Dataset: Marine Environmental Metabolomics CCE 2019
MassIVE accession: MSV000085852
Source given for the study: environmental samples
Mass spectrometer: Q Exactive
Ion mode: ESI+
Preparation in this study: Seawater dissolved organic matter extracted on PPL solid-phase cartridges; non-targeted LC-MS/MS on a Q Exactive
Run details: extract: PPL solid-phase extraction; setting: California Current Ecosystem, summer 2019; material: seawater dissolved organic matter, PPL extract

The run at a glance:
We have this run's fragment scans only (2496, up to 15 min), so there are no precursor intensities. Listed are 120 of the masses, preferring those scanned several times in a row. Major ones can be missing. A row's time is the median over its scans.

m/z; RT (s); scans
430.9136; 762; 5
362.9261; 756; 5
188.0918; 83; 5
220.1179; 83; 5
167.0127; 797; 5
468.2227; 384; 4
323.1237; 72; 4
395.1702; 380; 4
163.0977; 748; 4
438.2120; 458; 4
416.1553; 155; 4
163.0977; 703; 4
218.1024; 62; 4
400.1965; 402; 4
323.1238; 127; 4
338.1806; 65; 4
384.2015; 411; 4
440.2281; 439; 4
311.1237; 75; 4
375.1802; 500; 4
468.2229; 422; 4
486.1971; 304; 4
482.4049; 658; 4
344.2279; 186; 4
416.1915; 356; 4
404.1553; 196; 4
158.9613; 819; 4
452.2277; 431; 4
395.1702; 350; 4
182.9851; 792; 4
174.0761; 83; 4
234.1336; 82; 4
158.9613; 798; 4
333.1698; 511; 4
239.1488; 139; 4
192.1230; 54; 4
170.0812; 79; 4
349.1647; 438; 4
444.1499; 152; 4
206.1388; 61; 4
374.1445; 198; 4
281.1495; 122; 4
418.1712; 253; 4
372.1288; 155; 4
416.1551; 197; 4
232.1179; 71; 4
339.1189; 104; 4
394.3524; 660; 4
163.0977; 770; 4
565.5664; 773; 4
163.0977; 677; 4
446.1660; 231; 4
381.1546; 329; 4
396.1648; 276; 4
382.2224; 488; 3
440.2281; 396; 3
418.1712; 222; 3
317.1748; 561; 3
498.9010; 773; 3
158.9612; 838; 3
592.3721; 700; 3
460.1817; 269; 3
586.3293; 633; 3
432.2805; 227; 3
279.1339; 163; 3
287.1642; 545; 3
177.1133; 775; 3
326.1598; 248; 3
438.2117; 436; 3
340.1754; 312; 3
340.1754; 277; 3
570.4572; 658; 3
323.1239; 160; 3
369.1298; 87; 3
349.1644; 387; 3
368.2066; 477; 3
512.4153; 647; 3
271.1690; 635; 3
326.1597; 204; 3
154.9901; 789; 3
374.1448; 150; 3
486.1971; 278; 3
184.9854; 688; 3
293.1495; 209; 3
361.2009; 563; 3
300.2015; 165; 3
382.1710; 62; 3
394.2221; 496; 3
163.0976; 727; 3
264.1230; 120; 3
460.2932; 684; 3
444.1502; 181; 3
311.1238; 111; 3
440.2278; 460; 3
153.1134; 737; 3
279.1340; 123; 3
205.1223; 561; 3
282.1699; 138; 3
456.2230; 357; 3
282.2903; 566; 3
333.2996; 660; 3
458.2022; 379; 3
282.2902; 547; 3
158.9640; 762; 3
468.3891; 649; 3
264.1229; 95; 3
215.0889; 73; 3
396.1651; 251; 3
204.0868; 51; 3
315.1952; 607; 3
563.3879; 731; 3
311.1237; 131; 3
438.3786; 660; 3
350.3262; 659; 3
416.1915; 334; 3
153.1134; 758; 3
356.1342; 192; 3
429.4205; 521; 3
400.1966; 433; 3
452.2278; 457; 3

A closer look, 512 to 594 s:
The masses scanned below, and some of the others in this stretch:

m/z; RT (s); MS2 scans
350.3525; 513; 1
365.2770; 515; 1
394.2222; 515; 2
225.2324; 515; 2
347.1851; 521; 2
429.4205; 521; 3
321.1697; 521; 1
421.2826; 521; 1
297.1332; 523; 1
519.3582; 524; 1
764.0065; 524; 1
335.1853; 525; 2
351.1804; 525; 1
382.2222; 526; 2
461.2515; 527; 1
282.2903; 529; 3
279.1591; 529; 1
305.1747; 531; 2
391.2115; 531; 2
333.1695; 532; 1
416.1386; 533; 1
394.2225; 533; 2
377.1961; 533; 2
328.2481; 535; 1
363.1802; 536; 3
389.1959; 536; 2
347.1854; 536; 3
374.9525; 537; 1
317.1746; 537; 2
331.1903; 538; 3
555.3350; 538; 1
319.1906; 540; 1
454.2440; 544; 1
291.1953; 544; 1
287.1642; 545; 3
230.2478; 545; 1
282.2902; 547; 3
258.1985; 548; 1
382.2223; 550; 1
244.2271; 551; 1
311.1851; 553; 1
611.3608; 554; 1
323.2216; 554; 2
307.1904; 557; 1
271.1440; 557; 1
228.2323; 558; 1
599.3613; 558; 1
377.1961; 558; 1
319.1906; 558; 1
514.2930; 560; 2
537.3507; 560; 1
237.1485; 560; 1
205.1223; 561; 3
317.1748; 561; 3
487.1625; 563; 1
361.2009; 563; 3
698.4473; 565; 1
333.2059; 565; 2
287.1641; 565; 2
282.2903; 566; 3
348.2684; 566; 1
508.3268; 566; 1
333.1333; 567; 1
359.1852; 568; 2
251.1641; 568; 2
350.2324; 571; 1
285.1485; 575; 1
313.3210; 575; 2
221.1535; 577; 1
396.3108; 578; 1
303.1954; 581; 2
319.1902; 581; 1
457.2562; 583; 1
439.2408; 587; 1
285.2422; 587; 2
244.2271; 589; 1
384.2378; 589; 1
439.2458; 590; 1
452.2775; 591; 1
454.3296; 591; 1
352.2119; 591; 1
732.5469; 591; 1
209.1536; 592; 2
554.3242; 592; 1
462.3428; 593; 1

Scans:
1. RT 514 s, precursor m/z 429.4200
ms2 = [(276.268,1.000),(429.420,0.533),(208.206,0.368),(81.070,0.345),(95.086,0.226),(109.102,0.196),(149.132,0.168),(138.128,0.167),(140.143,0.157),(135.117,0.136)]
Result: The ion is C29H53N2+.
Peak formulas, by exact mass: 81.070 C6H9+; 95.086 C7H11+; 109.102 C8H13+; 135.117 C10H15+; 138.128 C9H16N+; 140.143 C9H18N+; 149.132 C11H17+; 208.206 C14H26N+; 429.420 C29H53N2+ precursor

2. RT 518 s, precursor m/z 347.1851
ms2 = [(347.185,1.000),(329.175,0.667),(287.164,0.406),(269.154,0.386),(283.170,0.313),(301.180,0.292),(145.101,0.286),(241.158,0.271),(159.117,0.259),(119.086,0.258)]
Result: The ion is C20H27O5+.
Peak formulas, by exact mass: 119.086 C9H11+; 145.101 C11H13+; 159.117 C12H15+; 269.154 C18H21O2+ loss of C2H6O3; 283.170 C19H23O2+ loss of CH2O2 + H2O; 287.164 C18H23O3+ loss of C2H4O2; 301.180 C19H25O3+ loss of CH2O2; 347.185 C20H27O5+ precursor

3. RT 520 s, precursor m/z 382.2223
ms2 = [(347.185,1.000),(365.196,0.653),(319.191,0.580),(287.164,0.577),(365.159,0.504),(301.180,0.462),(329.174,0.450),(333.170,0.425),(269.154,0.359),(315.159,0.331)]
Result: C20H32NO6+; most likely C20H28O6 as [M+NH4]+. No structure assigned.
Peak formulas, by exact mass: 269.154 C18H21O2+; 287.164 C18H23O3+; 301.180 C19H25O3+; 315.159 C19H23O4+; 319.191 C19H27O4+ loss of CH5NO2; 333.170 C19H25O5+; 347.185 C20H27O5+ loss of H2O + NH3; 365.196 C20H29O6+ loss of NH3

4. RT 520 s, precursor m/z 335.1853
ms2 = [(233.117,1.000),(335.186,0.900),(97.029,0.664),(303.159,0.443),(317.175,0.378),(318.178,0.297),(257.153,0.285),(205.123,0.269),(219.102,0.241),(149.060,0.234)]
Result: The ion is C19H27O5+.
Peak formulas, by exact mass: 97.029 C5H5O2+; 149.060 C9H9O2+; 205.123 C13H17O2+; 219.102 C13H15O3+; 233.117 C14H17O3+; 303.159 C18H23O4+ loss of CH4O; 317.175 C19H25O4+ loss of H2O; 335.186 C19H27O5+ precursor

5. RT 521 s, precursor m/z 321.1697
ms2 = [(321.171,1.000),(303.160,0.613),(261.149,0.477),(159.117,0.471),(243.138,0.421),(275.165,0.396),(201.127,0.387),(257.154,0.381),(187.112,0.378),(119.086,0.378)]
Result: C18H25O5+; most likely C18H24O5 as [M+H]+. No structure assigned.
Peak formulas, by exact mass: 119.086 C9H11+; 159.117 C12H15+; 187.112 C13H15O+; 243.138 C16H19O2+ loss of C2H6O3; 257.154 C17H21O2+ loss of CH2O2 + H2O; 261.149 C16H21O3+ loss of C2H4O2; 275.165 C17H23O3+ loss of CH2O2; 303.160 C18H23O4+ loss of H2O; 321.171 C18H25O5+ precursor

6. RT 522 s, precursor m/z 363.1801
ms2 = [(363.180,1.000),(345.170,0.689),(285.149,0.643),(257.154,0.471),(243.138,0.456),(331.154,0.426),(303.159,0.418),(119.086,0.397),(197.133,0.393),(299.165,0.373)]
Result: C20H27O6+; most likely C20H26O6 as [M+H]+. No structure assigned.
Peak formulas, by exact mass: 119.086 C9H11+; 197.133 C15H17+; 243.138 C16H19O2+; 257.154 C17H21O2+; 285.149 C18H21O3+ loss of C2H6O3; 299.165 C19H23O3+ loss of CH2O2 + H2O; 303.159 C18H23O4+ loss of C2H4O2; 331.154 C19H23O5+ loss of CH4O; 345.170 C20H25O5+ loss of H2O; 363.180 C20H27O6+ precursor

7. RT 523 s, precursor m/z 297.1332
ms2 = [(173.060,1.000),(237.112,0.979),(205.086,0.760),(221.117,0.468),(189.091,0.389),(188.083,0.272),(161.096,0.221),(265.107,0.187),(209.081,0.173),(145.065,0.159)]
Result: C15H21O6+; most likely C15H20O6 as [M+H]+. No structure assigned.
Peak formulas, by exact mass: 145.065 C10H9O+; 161.096 C11H13O+; 188.083 C12H12O2+•; 189.091 C12H13O2+; 205.086 C12H13O3+ loss of C3H8O3; 209.081 C11H13O4+ loss of C4H8O2; 221.117 C13H17O3+ loss of C2H4O3; 237.112 C13H17O4+ loss of C2H4O2; 265.107 C14H17O5+ loss of CH4O

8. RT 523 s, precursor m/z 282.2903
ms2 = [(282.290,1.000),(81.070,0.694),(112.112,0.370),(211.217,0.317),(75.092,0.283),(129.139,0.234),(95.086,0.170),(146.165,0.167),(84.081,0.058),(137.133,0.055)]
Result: C17H36N3+; most likely C17H35N3 as [M+H]+. No structure assigned.
Structure candidates for C17H35N3 [M+H]+, most likely first: CC(C)=CCCC(C)=CCNCCCNCCCCN (in silico) 0.08; CC(C)=CCCC(C)=CCNCCCCNCCCN (in silico) 0.06; something else 0.86
Peak formulas, by exact mass: 75.092 C3H11N2+; 81.070 C6H9+; 84.081 C5H10N+; 95.086 C7H11+; 112.112 C7H14N+; 129.139 C7H17N2+; 137.133 C10H17+; 146.165 C7H20N3+; 211.217 C13H27N2+ loss of C4H9N; 282.290 C17H36N3+ precursor

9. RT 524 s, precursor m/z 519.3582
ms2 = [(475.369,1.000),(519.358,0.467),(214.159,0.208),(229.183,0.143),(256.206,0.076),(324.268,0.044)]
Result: C33H47N2O3+; most likely C33H46N2O3 as [M+H]+. No structure assigned.
Peak formulas, by exact mass: 214.159 C15H20N+; 229.183 C16H23N+•; 256.206 C18H26N+; 324.268 C23H34N+; 475.369 C32H47N2O+ loss of CO2; 519.358 C33H47N2O3+ precursor

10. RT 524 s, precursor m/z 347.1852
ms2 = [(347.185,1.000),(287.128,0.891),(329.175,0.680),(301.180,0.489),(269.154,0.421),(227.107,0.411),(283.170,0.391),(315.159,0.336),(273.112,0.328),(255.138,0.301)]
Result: The ion is C20H27O5+.
Peak formulas, by exact mass: 227.107 C15H15O2+; 269.154 C18H21O2+ loss of C2H6O3; 283.170 C19H23O2+ loss of CH2O2 + H2O; 287.128 C17H19O4+ loss of C3H8O; 301.180 C19H25O3+ loss of CH2O2; 315.159 C19H23O4+ loss of CH4O; 329.175 C20H25O4+ loss of H2O; 347.185 C20H27O5+ precursor

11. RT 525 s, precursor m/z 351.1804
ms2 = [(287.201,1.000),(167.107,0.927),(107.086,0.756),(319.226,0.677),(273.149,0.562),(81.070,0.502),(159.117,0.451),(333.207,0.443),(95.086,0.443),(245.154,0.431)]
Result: The ion is C19H27O6+.
Peak formulas, by exact mass: 81.070 C6H9+; 95.086 C7H11+; 107.086 C8H11+; 159.117 C12H15+; 167.107 C10H15O2+; 245.154 C16H21O2+; 273.149 C17H21O3+ loss of C2H6O3

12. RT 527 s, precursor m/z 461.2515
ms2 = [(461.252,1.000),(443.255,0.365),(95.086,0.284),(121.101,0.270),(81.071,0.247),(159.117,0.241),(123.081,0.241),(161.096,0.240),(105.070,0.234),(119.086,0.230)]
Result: C24H38NaO7+; most likely C24H38O7 as [M+Na]+. No structure assigned. This ion alone may not settle the call.
Peak formulas, by exact mass: 81.071 C6H9+; 95.086 C7H11+; 105.070 C8H9+; 119.086 C9H11+; 121.101 C9H13+; 123.081 C8H11O+; 159.117 C12H15+; 161.096 C11H13O+; 461.252 C24H38NaO7+ precursor

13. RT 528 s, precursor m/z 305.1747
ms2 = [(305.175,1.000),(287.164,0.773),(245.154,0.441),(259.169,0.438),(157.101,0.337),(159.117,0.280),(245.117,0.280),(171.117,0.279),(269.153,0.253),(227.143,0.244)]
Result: The ion is C18H25O4+.
Peak formulas, by exact mass: 157.101 C12H13+; 159.117 C12H15+; 171.117 C13H15+; 227.143 C16H19O+ loss of C2H6O3; 245.154 C16H21O2+ loss of C2H4O2; 287.164 C18H23O3+ loss of H2O; 305.175 C18H25O4+ precursor

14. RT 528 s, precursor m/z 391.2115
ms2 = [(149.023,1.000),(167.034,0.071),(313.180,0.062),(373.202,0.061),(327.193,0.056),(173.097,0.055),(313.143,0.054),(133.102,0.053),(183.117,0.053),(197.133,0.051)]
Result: The ion is C22H31O6+.
Peak formulas, by exact mass: 133.102 C10H13+; 149.023 C8H5O3+; 167.034 C8H7O4+; 173.097 C12H13O+; 183.117 C14H15+; 197.133 C15H17+; 313.143 C19H21O4+; 313.180 C20H25O3+ loss of C2H6O3; 373.202 C22H29O5+ loss of H2O

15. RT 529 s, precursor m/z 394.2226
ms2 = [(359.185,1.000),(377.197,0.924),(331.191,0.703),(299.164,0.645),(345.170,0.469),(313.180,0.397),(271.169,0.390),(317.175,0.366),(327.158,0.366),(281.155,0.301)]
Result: C21H32NO6+; most likely C21H28O6 as [M+NH4]+. No structure assigned.
Peak formulas, by exact mass: 271.169 C18H23O2+; 281.155 C19H21O2+; 299.164 C19H23O3+; 313.180 C20H25O3+; 317.175 C19H25O4+ loss of C2H7NO2; 331.191 C20H27O4+ loss of CH5NO2; 345.170 C20H25O5+; 359.185 C21H27O5+ loss of H2O + NH3; 377.197 C21H29O6+ loss of NH3

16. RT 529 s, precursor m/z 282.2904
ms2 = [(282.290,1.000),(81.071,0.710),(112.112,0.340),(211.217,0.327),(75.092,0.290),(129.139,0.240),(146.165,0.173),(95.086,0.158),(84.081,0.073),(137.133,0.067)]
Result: C17H36N3+; most likely C17H35N3 as [M+H]+. No structure assigned.
Structure candidates for C17H35N3 [M+H]+, most likely first: CC(C)=CCCC(C)=CCNCCCNCCCCN (in silico) 0.08; CC(C)=CCCC(C)=CCNCCCCNCCCN (in silico) 0.06; something else 0.86
Peak formulas, by exact mass: 75.092 C3H11N2+; 81.071 C6H9+; 84.081 C5H10N+; 95.086 C7H11+; 112.112 C7H14N+; 129.139 C7H17N2+; 137.133 C10H17+; 146.165 C7H20N3+; 211.217 C13H27N2+ loss of C4H9N; 282.290 C17H36N3+ precursor

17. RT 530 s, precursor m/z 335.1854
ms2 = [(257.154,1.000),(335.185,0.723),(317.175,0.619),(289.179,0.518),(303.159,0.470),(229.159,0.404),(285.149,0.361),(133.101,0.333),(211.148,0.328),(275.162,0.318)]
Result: The ion is C19H27O5+.
Peak formulas, by exact mass: 133.101 C10H13+; 211.148 C16H19+; 229.159 C16H21O+; 257.154 C17H21O2+ loss of C2H6O3; 285.149 C18H21O3+; 303.159 C18H23O4+ loss of CH4O; 335.185 C19H27O5+ precursor

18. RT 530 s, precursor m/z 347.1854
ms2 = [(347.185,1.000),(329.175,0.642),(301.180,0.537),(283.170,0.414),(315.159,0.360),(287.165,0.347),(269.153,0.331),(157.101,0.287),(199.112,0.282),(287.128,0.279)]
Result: The ion is C20H27O5+.
Peak formulas, by exact mass: 157.101 C12H13+; 199.112 C14H15O+; 283.170 C19H23O2+ loss of CH2O2 + H2O; 287.128 C17H19O4+ loss of C3H8O; 287.165 C18H23O3+ loss of C2H4O2; 301.180 C19H25O3+ loss of CH2O2; 315.159 C19H23O4+ loss of CH4O; 329.175 C20H25O4+ loss of H2O; 347.185 C20H27O5+ precursor

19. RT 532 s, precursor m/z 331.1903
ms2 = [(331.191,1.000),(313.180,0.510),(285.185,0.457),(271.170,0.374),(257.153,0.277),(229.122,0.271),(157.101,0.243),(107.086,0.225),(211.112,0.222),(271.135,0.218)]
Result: The ion is C20H27O4+.
Peak formulas, by exact mass: 107.086 C8H11+; 157.101 C12H13+; 211.112 C15H15O+; 229.122 C15H17O2+; 257.153 C17H21O2+ loss of C3H6O2; 271.135 C17H19O3+ loss of C3H8O; 271.170 C18H23O2+ loss of C2H4O2; 285.185 C19H25O2+ loss of CH2O2; 313.180 C20H25O3+ loss of H2O; 331.191 C20H27O4+ precursor

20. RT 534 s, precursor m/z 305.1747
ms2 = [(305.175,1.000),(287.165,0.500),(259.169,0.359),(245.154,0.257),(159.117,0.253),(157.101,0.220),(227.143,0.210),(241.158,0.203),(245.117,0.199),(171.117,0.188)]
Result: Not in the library, but it fragments like parthenolide (C=C1C(=O)OC2C1CCC(C)=CCCC1(C)OC21) offset by +56.0262 = +C3H4O. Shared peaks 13, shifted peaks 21. Likely C18H24O4, observed as [M+H]+. The link is tentative.
Peak formulas, by exact mass: 157.101 C12H13+; 159.117 C12H15+; 171.117 C13H15+; 227.143 C16H19O+ loss of C2H6O3; 245.154 C16H21O2+ loss of C2H4O2; 259.169 C17H23O2+ loss of CH2O2; 287.165 C18H23O3+ loss of H2O; 305.175 C18H25O4+ precursor

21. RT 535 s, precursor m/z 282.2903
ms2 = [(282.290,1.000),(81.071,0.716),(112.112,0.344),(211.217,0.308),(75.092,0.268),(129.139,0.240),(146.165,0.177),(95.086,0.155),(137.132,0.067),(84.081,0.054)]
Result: C17H36N3+; most likely C17H35N3 as [M+H]+. No structure assigned.
Structure candidates for C17H35N3 [M+H]+, most likely first: CC(C)=CCCC(C)=CCNCCCNCCCCN (in silico) 0.08; CC(C)=CCCC(C)=CCNCCCCNCCCN (in silico) 0.06; something else 0.86
Peak formulas, by exact mass: 75.092 C3H11N2+; 81.071 C6H9+; 84.081 C5H10N+; 95.086 C7H11+; 112.112 C7H14N+; 129.139 C7H17N2+; 137.132 C10H17+; 146.165 C7H20N3+; 211.217 C13H27N2+ loss of C4H9N; 282.290 C17H36N3+ precursor

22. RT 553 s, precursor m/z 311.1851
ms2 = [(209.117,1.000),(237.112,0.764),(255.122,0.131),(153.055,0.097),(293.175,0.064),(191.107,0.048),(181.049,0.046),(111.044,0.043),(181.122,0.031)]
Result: C17H27O5+; most likely C17H26O5 as [M+H]+. No structure assigned.
Peak formulas, by exact mass: 111.044 C6H7O2+; 153.055 C8H9O3+; 181.049 C9H9O4+; 191.107 C12H15O2+; 209.117 C12H17O3+; 237.112 C13H17O4+ loss of C4H10O; 293.175 C17H25O4+ loss of H2O

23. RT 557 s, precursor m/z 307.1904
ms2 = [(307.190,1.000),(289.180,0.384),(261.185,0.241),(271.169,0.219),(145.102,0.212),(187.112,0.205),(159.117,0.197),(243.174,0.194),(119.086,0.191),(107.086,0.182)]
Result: The ion is C18H27O4+.
Peak formulas, by exact mass: 107.086 C8H11+; 119.086 C9H11+; 145.102 C11H13+; 159.117 C12H15+; 187.112 C13H15O+; 261.185 C17H25O2+ loss of CH2O2; 271.169 C18H23O2+ loss of 2 H2O; 307.190 C18H27O4+ precursor

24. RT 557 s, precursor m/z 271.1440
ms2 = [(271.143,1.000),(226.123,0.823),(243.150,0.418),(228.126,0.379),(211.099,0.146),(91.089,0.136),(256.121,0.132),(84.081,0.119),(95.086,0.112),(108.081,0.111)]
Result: C16H19N2O2+; most likely C16H18N2O2 as [M+H]+. No structure assigned.
Peak formulas, by exact mass: 84.081 C5H10N+; 95.086 C7H11+; 108.081 C7H10N+; 211.099 C14H13NO+•; 226.123 C15H16NO+ loss of CH3NO; 228.126 C14H16N2O+•; 243.150 C15H19N2O+ loss of CO; 256.121 C15H16N2O2+•; 271.143 C16H19N2O2+ precursor

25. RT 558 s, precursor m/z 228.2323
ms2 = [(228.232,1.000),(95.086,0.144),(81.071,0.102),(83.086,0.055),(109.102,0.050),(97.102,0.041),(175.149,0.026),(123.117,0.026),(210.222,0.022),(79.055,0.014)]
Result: C14H30NO+; most likely C14H29NO as [M+H]+. No structure assigned.
Peak formulas, by exact mass: 79.055 C6H7+; 81.071 C6H9+; 83.086 C6H11+; 95.086 C7H11+; 97.102 C7H13+; 109.102 C8H13+; 123.117 C9H15+; 210.222 C14H28N+ loss of H2O; 228.232 C14H30NO+ precursor

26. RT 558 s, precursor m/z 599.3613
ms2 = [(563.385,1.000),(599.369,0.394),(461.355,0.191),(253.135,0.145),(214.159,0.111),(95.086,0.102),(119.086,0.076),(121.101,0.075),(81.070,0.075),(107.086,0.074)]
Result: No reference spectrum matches. No confident formula. Low-mass fragments fit 121.101 C9H13+, 119.086 C9H11+, 107.086 C8H11+, 95.086 C7H11+, 81.070 C6H9+.

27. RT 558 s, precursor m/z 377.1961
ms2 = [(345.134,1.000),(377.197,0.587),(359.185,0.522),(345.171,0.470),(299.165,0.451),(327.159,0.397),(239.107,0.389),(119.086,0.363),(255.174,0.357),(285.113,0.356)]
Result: C21H29O6+; most likely C21H28O6 as [M+H]+. No structure assigned.
Peak formulas, by exact mass: 119.086 C9H11+; 299.165 C19H23O3+ loss of C2H6O3; 327.159 C20H23O4+; 345.171 C20H25O5+ loss of CH4O; 359.185 C21H27O5+ loss of H2O; 377.197 C21H29O6+ precursor

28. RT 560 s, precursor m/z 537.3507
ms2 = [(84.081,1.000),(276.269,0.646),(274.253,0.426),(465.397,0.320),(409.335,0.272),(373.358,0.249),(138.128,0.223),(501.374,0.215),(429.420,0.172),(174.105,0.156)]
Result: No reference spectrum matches. No confident formula. Low-mass fragments fit 138.128 C9H16N+, 84.081 C5H10N+.

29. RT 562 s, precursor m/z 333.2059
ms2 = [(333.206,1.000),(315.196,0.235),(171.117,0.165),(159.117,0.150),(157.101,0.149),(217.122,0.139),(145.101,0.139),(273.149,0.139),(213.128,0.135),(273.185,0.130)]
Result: C20H29O4+; most likely C20H28O4 as [M+H]+. No structure assigned.
Peak formulas, by exact mass: 145.101 C11H13+; 157.101 C12H13+; 159.117 C12H15+; 171.117 C13H15+; 213.128 C15H17O+; 217.122 C14H17O2+; 273.149 C17H21O3+ loss of C3H8O; 273.185 C18H25O2+ loss of C2H4O2; 315.196 C20H27O3+ loss of H2O; 333.206 C20H29O4+ precursor

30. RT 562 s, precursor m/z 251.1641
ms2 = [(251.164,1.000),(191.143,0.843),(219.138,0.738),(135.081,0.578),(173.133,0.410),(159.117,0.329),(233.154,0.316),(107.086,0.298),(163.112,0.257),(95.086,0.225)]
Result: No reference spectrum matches. No confident formula. Neutral losses: H2O to 233.154, CH4O to 219.138, C2H4O2 to 191.143. Low-mass fragments fit 173.133 C13H17+, 163.112 C11H15O+, 159.117 C12H15+, 135.081 C9H11O+, 107.086 C8H11+, 95.086 C7H11+.

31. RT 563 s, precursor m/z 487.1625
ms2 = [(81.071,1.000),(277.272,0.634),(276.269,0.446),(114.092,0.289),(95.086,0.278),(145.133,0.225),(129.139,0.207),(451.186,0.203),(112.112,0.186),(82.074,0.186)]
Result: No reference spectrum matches. No confident formula. Low-mass fragments fit 129.139 C7H17N2+, 114.092 C6H12NO+, 112.112 C7H14N+, 95.086 C7H11+, 81.071 C6H9+.

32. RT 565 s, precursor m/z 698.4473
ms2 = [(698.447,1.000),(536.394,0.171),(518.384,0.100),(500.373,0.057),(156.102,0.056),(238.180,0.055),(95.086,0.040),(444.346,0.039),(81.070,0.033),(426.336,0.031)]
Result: Tentative composition C37H64NO11+.
Peak formulas, by exact mass: 81.070 C6H9+; 95.086 C7H11+; 156.102 C8H14NO2+; 238.180 C14H24NO2+; 698.447 C37H64NO11+ precursor

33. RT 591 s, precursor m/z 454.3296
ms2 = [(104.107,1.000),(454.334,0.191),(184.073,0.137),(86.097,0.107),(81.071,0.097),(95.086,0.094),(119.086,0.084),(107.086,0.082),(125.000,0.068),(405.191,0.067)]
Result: C22H49NO6P+; most likely C22H48NO6P as [M+H]+. No structure assigned.
Peak formulas, by exact mass: 81.071 C6H9+; 86.097 C5H12N+; 95.086 C7H11+; 104.107 C5H14NO+; 107.086 C8H11+; 119.086 C9H11+; 125.000 C2H6O4P+; 184.073 C5H15NO4P+; 454.334 C22H49NO6P+ precursor

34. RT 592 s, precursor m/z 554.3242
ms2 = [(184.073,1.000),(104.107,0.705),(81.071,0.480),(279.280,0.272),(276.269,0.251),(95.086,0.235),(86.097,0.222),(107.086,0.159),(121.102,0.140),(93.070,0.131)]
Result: Level 3: LPC 21:6 | C29H48NO7P | [M+H]+.
Peak formulas, by exact mass: 81.071 C6H9+; 86.097 C5H12N+; 93.070 C7H9+; 95.086 C7H11+; 104.107 C5H14NO+; 107.086 C8H11+; 121.102 C9H13+; 184.073 C5H15NO4P+; 276.269 C19H34N+

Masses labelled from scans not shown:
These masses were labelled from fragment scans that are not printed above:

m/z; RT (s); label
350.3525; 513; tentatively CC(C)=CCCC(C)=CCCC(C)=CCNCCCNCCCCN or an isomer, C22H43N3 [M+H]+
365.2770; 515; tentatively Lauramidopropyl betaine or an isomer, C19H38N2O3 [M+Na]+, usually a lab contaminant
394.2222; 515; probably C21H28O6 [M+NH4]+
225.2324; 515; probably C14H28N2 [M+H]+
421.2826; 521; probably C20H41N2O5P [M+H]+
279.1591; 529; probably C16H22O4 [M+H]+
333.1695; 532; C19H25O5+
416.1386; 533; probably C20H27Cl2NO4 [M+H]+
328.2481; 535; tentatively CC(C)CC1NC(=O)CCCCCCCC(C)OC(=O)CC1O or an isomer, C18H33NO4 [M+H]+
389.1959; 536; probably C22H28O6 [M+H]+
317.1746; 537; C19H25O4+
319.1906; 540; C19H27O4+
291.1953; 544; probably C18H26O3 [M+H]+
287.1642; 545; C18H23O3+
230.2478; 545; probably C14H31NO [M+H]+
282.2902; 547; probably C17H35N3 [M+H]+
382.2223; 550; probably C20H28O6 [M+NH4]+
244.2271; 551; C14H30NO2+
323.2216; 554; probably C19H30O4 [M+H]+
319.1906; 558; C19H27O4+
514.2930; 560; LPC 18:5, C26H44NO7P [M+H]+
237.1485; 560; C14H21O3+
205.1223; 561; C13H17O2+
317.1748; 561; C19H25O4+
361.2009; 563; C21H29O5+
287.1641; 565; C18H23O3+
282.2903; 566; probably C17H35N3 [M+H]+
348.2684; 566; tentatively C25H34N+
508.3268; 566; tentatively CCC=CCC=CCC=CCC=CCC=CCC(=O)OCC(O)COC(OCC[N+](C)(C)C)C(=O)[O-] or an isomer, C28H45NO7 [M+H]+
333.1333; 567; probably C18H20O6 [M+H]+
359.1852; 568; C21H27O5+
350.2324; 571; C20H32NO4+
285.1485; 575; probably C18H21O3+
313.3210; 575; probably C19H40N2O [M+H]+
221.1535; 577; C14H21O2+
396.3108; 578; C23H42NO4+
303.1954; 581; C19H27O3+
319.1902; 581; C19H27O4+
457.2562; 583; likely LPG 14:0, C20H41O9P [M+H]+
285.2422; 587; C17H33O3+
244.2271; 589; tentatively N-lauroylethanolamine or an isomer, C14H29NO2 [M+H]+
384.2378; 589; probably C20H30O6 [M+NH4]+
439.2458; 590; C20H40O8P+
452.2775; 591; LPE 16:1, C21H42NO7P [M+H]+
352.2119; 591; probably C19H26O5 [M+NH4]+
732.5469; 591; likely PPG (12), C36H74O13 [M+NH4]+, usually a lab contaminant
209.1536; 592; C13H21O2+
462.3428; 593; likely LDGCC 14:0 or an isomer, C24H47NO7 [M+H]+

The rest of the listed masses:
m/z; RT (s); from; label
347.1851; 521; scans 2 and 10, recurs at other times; C20H27O5+ (perhaps background, or a peak's tail)
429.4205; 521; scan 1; C29H53N2+
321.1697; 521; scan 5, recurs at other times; probably C18H24O5 [M+H]+ (perhaps background, or a peak's tail)
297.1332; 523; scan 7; probably C15H20O6 [M+H]+
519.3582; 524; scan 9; probably C33H46N2O3 [M+H]+
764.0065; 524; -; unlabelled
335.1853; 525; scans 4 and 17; C19H27O5+
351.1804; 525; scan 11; C19H27O6+
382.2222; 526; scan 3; probably C20H28O6 [M+NH4]+
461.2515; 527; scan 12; probably C24H38O7 [M+Na]+
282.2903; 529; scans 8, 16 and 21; probably C17H35N3 [M+H]+
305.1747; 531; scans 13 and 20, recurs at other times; probably C18H24O4 [M+H]+ (perhaps background, or a peak's tail)
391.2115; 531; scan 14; C22H31O6+
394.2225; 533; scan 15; probably C21H28O6 [M+NH4]+
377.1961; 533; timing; probably [M+H]+ of the molecule that gives 394.2225 (C21H28O6)
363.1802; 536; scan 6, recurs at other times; probably C20H26O6 [M+H]+ (perhaps background, or a peak's tail)
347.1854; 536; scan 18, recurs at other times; C20H27O5+ (perhaps background, or a peak's tail)
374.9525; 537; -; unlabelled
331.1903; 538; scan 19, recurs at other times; C20H27O4+ (perhaps background, or a peak's tail)
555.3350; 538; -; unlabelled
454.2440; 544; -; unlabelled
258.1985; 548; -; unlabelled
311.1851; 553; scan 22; probably C17H26O5 [M+H]+
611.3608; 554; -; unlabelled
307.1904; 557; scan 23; C18H27O4+
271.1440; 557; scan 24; probably C16H18N2O2 [M+H]+
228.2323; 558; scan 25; probably C14H29NO [M+H]+
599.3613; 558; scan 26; unlabelled
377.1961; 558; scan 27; probably C21H28O6 [M+H]+
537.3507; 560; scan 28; unlabelled
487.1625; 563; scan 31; unlabelled
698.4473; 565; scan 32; tentatively C37H64NO11+
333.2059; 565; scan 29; probably C20H28O4 [M+H]+
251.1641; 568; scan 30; unlabelled
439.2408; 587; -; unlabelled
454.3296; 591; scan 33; probably C22H48NO6P [M+H]+
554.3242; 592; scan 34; LPC 21:6, C29H48NO7P [M+H]+

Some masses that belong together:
- At 533 s, 2 masses probably come from one molecule, C21H28O6: 394.2225 [M+NH4]+ and 377.1961 [M+H]+.